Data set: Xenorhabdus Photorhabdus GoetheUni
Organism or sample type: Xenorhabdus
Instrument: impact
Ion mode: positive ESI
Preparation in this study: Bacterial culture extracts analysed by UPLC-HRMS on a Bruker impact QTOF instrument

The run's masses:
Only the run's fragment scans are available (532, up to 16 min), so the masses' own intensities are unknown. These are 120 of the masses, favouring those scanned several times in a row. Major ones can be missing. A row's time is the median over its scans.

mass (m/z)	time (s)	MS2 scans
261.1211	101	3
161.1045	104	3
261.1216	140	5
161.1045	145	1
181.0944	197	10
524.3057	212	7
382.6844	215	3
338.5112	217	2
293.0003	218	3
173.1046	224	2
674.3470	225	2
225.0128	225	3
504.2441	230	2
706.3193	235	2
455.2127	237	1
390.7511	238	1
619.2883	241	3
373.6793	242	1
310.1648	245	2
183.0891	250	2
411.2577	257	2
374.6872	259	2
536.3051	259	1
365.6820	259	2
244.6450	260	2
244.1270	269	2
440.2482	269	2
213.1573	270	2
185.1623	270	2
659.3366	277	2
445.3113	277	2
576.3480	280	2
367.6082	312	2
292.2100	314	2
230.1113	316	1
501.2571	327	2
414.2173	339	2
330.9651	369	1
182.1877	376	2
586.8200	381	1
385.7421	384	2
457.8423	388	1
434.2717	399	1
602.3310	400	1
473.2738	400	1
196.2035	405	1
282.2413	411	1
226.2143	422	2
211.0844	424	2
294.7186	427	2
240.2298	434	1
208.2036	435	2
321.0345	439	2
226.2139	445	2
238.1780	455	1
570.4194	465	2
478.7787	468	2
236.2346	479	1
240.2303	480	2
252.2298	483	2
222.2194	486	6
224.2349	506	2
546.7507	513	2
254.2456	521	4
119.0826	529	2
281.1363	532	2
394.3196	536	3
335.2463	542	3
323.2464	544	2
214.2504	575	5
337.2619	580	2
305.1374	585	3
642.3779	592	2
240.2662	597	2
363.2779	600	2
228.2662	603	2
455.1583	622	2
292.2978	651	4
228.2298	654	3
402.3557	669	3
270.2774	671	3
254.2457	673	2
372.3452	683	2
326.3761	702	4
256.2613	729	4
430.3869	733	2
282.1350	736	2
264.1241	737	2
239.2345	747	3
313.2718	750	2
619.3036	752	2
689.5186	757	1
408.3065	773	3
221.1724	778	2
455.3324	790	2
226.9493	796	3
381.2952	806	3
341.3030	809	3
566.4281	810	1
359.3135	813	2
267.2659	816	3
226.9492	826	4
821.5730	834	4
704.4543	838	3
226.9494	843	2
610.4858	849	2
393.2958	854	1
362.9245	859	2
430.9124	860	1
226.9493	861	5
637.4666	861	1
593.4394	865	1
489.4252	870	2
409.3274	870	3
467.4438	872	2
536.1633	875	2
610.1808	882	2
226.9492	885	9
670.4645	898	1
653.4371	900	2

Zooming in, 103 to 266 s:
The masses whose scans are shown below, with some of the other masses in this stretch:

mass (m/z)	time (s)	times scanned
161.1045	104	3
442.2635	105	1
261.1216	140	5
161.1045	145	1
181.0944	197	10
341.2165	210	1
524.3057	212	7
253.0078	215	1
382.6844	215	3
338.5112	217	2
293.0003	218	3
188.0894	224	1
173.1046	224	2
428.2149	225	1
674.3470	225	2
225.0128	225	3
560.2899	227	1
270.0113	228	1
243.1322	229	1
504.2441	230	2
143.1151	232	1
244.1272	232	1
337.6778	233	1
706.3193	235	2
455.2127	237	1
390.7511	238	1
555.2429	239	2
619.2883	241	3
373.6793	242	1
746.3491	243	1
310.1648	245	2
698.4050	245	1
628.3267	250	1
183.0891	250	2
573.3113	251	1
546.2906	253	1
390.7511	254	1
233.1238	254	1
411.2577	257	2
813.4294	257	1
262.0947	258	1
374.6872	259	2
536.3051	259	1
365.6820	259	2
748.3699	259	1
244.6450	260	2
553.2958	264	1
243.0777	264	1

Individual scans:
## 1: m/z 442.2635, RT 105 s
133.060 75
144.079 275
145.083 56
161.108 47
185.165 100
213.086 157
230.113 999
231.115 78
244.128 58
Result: Likely formula C20H35N5O6 ([M+H]+, ion C20H36N5O6+). Confidence 0.96.
Annotated peaks: 133.060 C4H9N2O3+; 144.079 C10H10N+; 185.165 C10H21N2O+; 213.086 C9H13N2O4+; 244.128 C10H18N3O4+
Candidates for C20H35N5O6 [M+H]+, with the chance of each: CCC(C)C(N)C(=O)NC(C(=O)N1CCCC1C(=O)NC(CC(N)=O)C(=O)O)C(C)C (in silico): 0.10; CC(C)CC(N)C(=O)NC(C(=O)N1CCCC1C(=O)NC(CC(N)=O)C(=O)O)C(C)C (in silico): 0.07; other: 0.83

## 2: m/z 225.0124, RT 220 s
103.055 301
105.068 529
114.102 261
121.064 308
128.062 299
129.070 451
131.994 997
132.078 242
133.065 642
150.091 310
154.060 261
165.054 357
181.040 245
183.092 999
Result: No formula scored well. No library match.

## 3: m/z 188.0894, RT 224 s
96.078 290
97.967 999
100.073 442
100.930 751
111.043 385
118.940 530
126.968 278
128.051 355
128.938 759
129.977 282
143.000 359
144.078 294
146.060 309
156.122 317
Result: Ion formula probably C8H14NO4+. This scan alone may not settle the call. Much of the strong signal is not assigned to this ion.

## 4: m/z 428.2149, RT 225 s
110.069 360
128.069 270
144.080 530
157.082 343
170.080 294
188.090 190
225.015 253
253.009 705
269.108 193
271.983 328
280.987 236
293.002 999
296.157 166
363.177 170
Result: No formula scored well. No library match.

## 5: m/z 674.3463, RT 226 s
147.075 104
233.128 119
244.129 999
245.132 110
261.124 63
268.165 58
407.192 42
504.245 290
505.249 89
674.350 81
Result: [M+H]+ of C32H47N7O9; a weak lead is CC(N)C(=O)NC(C(=O)N1CCCC1C(=O)NC(Cc1ccc(O)cc1)C(=O)N1CCCC1C(=O)NC(CCC(N)=O)C(=O)O)C(C)C or something close to it. Confidence 0.51.
Annotated peaks: 147.075 C5H11N2O3+; 674.350 C32H48N7O9+ precursor

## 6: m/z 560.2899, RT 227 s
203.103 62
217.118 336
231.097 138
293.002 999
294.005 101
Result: Composition C24H42N5O10+; not identified further. Confidence 0.98. Likely class: Polypeptides. This scan alone may not settle the call.

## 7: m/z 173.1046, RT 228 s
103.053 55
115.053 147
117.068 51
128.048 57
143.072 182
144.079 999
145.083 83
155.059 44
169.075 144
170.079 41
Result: Ion formula probably C11H13N2+. This scan alone may not settle the call. Confidence 0.73.
Annotated peaks: 103.053 C8H7+ (loss of C3H6N2); 115.053 C9H7+ (loss of C2H6N2); 117.068 C9H9+ (loss of C2H4N2); 128.048 C9H6N+ (loss of C2H7N); 144.079 C10H10N+ (loss of CH3N)

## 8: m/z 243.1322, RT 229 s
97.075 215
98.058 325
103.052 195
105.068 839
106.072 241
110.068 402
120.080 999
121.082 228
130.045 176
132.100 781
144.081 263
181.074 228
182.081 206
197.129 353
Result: Likely formula C11H18N2O4 ([M+H]+, ion C11H19N2O4+). This scan alone may not settle the call. Confidence 0.81.
Annotated peaks: 97.075 C5H9N2+; 98.058 C5H8NO+; 103.052 C8H7+; 105.068 C8H9+; 120.080 C8H10N+; 132.100 C6H14NO2+; 144.081 C10H10N+; 182.081 C9H12NO3+ (loss of C2H7NO)
Candidates for C11H18N2O4 [M+H]+, with the chance of each: Pyroglutamylleucine, CC(C)CC(NC(=O)C1CCC(=O)N1)C(=O)O: 0.10; CC(C)CC1NC(=O)C(CCC(=O)O)NC1=O: 0.04; other: 0.86

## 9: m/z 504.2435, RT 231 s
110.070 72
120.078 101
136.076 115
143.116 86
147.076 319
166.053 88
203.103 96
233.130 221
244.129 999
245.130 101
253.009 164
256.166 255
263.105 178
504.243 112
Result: Likely formula C24H33N5O7 ([M+H]+, ion C24H34N5O7+). Confidence 0.92. Likely class: Polypeptides. This scan alone may not settle the call.
Annotated peaks: 110.070 C5H8N3+; 120.078 C8H10N+; 136.076 C8H10NO+; 143.116 C7H15N2O+; 147.076 C5H11N2O3+; 233.130 C18H17+; 263.105 C18H15O2+; 504.243 C24H34N5O7+ precursor
Candidates for C24H33N5O7 [M+H]+, with the chance of each: NC(=O)CCC(NC(=O)C1CCCN1C(=O)C(Cc1ccc(O)cc1)NC(=O)C1CCCN1)C(=O)O (in silico): 0.19; other: 0.81

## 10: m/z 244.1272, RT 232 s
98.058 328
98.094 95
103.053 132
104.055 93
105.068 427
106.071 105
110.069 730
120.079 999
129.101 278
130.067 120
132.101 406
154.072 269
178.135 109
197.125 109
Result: Low-mass fragments fit 98.094 C6H12N+. Formula candidates: C10H18N3O4+, score 0.49. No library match.

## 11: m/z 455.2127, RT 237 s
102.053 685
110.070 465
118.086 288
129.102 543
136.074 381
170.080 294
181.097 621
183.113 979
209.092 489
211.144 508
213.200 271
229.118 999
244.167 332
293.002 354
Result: Likely formula C20H32N4O9 ([M+H-H2O]+, ion C20H31N4O8+). This scan alone may not settle the call. Confidence 0.80.
Annotated peaks: 102.053 C4H8NO2+; 110.070 C5H8N3+; 118.086 C5H12NO2+; 129.102 C6H13N2O+; 136.074 C8H10NO+; 170.080 C8H12NO3+; 181.097 C9H13N2O2+; 183.113 C9H15N2O2+; 209.092 C10H13N2O3+; 244.167 C16H22NO+
Candidates for C20H32N4O9 [M+H-H2O]+, with the chance of each: CC(C)C(NC(=O)C(CCC(=O)O)NC(=O)C1CCCN1C(=O)C(N)CCC(=O)O)C(=O)O (in silico): 0.13; other: 0.87

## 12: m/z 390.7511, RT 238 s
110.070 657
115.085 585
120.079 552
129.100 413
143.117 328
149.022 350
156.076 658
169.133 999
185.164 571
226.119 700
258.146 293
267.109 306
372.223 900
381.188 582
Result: Low-mass fragments fit 115.085 C5H11N2O+. No formula scored well. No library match.

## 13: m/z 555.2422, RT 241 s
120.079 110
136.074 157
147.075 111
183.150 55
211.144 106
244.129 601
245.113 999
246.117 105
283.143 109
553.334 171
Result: Likely formula C28H34N4O8 ([M+H]+, ion C28H35N4O8+). Confidence 0.97. Likely class: Polypeptides.
Annotated peaks: 120.079 C8H10N+; 136.074 C8H10NO+; 147.075 C5H11N2O3+; 183.150 C10H19N2O+
Candidates for C28H34N4O8 [M+H]+, with the chance of each: NC(Cc1ccccc1)C(=O)NC(Cc1ccc(O)cc1)C(=O)N1CCCC1C(=O)NC(CCC(=O)O)C(=O)O (in silico): 0.21; other: 0.79

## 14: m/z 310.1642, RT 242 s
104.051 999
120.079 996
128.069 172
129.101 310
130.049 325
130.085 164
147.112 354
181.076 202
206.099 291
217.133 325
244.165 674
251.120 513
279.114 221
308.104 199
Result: No formula scored well. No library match.

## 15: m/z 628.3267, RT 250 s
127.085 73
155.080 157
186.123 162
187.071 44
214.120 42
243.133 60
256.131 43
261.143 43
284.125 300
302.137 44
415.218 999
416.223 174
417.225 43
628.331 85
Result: Likely formula C27H45N7O10 ([M+H]+, ion C27H46N7O10+). Confidence 0.99.
Annotated peaks: 127.085 C6H11N2O+; 155.080 C7H11N2O2+; 214.120 C14H16NO+; 628.331 C27H46N7O10+ precursor
Candidates for C27H45N7O10 [M+H]+, with the chance of each: CCC(C)C(NC(=O)C(CCC(=O)O)NC(=O)CNC(=O)C1CCCN1C(=O)C(NC(=O)C(N)CC(N)=O)C(C)C)C(=O)O (in silico): 0.08; CC(C)CC(NC(=O)C(CCC(=O)O)NC(=O)CNC(=O)C1CCCN1C(=O)C(NC(=O)C(N)CC(N)=O)C(C)C)C(=O)O (in silico): 0.03; other: 0.89

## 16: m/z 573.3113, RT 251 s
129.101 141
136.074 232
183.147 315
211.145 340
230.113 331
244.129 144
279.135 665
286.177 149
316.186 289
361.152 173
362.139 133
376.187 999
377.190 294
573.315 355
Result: Ion formula probably C27H41N8O6+. This scan alone may not settle the call. Confidence 0.73.
Annotated peaks: 129.101 C6H13N2O+; 136.074 C8H10NO+; 183.147 C10H19N2O+; 211.145 C16H19+; 361.152 C11H21N8O6+; 362.139 C16H20N5O5+; 573.315 C27H41N8O6+ precursor

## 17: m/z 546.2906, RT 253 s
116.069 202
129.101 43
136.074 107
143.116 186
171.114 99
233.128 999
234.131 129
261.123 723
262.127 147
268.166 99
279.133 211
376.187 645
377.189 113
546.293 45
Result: Likely formula C27H39N5O7 ([M+H]+, ion C27H40N5O7+). Confidence 0.99. Likely class: Polypeptides.
Annotated peaks: 116.069 C5H10NO2+; 129.101 C6H13N2O+; 136.074 C8H10NO+; 143.116 C7H15N2O+; 171.114 C13H15+; 546.293 C27H40N5O7+ precursor
Candidates for C27H39N5O7 [M+H]+, with the chance of each: CC(N)C(=O)NC(C(=O)N1CCCC1C(=O)NC(Cc1ccc(O)cc1)C(=O)N1CCCC1C(=O)O)C(C)C: 0.09; CCC(C)C(NC(=O)CN)C(=O)N1CCCC1C(=O)NC(Cc1ccc(O)cc1)C(=O)N1CCCC1C(=O)O (in silico): 0.03; other: 0.88

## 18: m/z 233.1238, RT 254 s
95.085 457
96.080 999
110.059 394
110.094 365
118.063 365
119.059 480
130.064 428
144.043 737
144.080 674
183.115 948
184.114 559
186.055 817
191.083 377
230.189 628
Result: [M+Na]+ of C11H18N2O2; a weak lead is Cyclo(proline-leucine), CC(C)CC1NC(=O)C2CCCN2C1=O or something close to it. Another ion of the same compound would help confirm this. Confidence 0.61.
Annotated peaks: 95.085 C7H11+; 96.080 C6H10N+; 110.059 C6H8NO+; 130.064 C9H8N+; 144.080 C10H10N+

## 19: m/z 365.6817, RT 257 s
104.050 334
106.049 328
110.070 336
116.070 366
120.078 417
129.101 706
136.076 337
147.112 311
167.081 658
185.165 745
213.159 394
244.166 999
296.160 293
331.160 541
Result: Low-mass fragments fit 116.070 C5H10NO2+, 106.049 C3H8NO3+. No formula scored well. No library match.

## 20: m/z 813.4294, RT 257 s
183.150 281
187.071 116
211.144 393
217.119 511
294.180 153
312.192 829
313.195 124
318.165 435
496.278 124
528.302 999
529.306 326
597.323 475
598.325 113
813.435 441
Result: Likely formula C36H60N8O13 ([M+H]+, ion C36H61N8O13+). Confidence 0.81.
Annotated peaks: 183.150 C10H19N2O+; 813.435 C36H61N8O13+ precursor

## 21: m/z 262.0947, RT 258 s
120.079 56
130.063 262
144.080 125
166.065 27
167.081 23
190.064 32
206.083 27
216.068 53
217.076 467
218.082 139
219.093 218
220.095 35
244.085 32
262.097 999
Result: Likely formula C16H11N3O ([M+H]+, ion C16H12N3O+). Confidence 0.95.
Annotated peaks: 130.063 C9H8N+; 166.065 C12H8N+ (loss of C4H4N2O); 190.064 C14H8N+ (loss of C2H4N2O); 217.076 C15H9N2+ (loss of CH3NO); 244.085 C16H10N3+ (loss of H2O); 262.097 C16H12N3O+ precursor
Candidates for C16H11N3O [M+H]+, with the chance of each: 10H-indolo[3,2-b]quinoline-11-carboxamide, NC(=O)c1c2ccccc2nc2c1[nH]c1ccccc12: 0.10; other: 0.90

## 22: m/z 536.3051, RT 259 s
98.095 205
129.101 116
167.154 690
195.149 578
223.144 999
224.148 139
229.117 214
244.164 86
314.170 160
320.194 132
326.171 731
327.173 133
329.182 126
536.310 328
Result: Ion formula probably C26H42N5O7+. The call may need more than this one scan. Confidence 0.68.
Annotated peaks: 98.095 C6H12N+; 129.101 C6H13N2O+; 167.154 C10H19N2+; 195.149 C11H19N2O+; 229.117 C10H17N2O4+; 244.164 C11H22N3O3+; 320.194 C17H26N3O3+

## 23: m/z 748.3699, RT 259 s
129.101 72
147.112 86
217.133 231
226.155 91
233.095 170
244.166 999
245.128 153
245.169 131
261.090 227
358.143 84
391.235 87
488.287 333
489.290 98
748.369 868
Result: [M+H]+ of C35H53N7O9S; probably CSCCC(NC(=O)C(N)CCC(=O)O)C(=O)N1CCCC1C(=O)NC(Cc1ccccc1)C(=O)N1CCCC1C(=O)NC(CCCCN)C(=O)O or a near isomer. Confidence 0.75. Likely class: Polypeptides.
Annotated peaks: 129.101 C6H13N2O+; 147.112 C6H15N2O2+; 748.369 C35H54N7O9S+ precursor

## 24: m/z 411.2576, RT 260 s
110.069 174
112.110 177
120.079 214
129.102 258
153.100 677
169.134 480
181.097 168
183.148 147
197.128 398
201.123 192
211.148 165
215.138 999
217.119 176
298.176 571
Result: Ion formula probably C20H35N4O5+. Confidence 0.77.
Annotated peaks: 110.069 C5H8N3+; 112.110 C7H14N+; 120.079 C8H10N+; 129.102 C6H13N2O+; 153.100 C8H13N2O+; 169.134 C9H17N2O+; 181.097 C9H13N2O2+; 183.148 C10H19N2O+; 201.123 C9H17N2O3+; 211.148 C16H19+; 215.138 C10H19N2O3+

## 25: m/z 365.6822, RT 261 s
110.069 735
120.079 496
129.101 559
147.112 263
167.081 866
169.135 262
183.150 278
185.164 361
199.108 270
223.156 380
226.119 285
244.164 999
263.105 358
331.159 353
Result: No formula scored well. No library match.

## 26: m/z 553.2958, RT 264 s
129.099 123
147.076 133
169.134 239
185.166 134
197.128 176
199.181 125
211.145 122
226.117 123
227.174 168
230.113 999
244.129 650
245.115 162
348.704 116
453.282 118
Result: Low-mass fragments fit 169.134 C9H17N2O+. No formula scored well. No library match.

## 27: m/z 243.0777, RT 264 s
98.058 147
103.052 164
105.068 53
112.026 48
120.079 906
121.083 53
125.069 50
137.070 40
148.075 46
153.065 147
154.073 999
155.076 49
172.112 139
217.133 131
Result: Formula candidates: C10H15N2O3S+, score 0.28. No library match.

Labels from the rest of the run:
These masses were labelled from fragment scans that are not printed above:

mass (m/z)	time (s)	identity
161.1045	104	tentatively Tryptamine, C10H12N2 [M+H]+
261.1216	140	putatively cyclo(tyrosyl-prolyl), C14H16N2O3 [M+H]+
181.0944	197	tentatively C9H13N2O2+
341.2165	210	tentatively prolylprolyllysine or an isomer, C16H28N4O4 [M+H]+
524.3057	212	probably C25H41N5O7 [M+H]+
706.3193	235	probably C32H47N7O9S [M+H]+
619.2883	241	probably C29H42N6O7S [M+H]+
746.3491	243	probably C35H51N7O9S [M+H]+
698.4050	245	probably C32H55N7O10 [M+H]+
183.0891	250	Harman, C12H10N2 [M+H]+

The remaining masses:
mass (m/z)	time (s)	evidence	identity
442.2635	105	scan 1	probably C20H35N5O6 [M+H]+
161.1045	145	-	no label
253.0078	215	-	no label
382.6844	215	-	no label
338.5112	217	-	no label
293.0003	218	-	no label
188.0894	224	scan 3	tentatively C8H14NO4+ (the spectrum may be mixed)
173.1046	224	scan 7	tentatively C11H13N2+
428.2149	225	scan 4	no label
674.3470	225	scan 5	tentatively CC(N)C(=O)NC(C(=O)N1CCCC1C(=O)NC(Cc1ccc(O)cc1)C(=O)N1CCCC1C(=O)NC(CCC(N)=O)C(=O)O)C(C)C or an isomer, C32H47N7O9 [M+H]+
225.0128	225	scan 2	no label
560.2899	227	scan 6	probably C24H42N5O10+
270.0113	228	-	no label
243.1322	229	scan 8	probably C11H18N2O4 [M+H]+
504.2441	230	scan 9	probably C24H33N5O7 [M+H]+
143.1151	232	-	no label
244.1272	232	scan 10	no label
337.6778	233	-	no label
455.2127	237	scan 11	probably C20H32N4O9 [M+H-H2O]+
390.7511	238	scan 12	no label
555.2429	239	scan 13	probably C28H34N4O8 [M+H]+
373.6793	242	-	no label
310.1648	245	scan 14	no label
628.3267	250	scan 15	probably C27H45N7O10 [M+H]+
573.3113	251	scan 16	tentatively C27H41N8O6+
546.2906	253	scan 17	probably C27H39N5O7 [M+H]+
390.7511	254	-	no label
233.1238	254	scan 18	tentatively Cyclo(proline-leucine) or an isomer, C11H18N2O2 [M+Na]+
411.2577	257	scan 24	tentatively C20H35N4O5+
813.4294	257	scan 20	probably C36H60N8O13 [M+H]+
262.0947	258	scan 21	probably C16H11N3O [M+H]+
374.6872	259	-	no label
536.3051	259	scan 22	tentatively C26H42N5O7+
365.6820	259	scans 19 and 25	no label
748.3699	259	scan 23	likely CSCCC(NC(=O)C(N)CCC(=O)O)C(=O)N1CCCC1C(=O)NC(Cc1ccccc1)C(=O)N1CCCC1C(=O)NC(CCCCN)C(=O)O or an isomer, C35H53N7O9S [M+H]+
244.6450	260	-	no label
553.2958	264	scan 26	no label
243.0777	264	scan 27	no label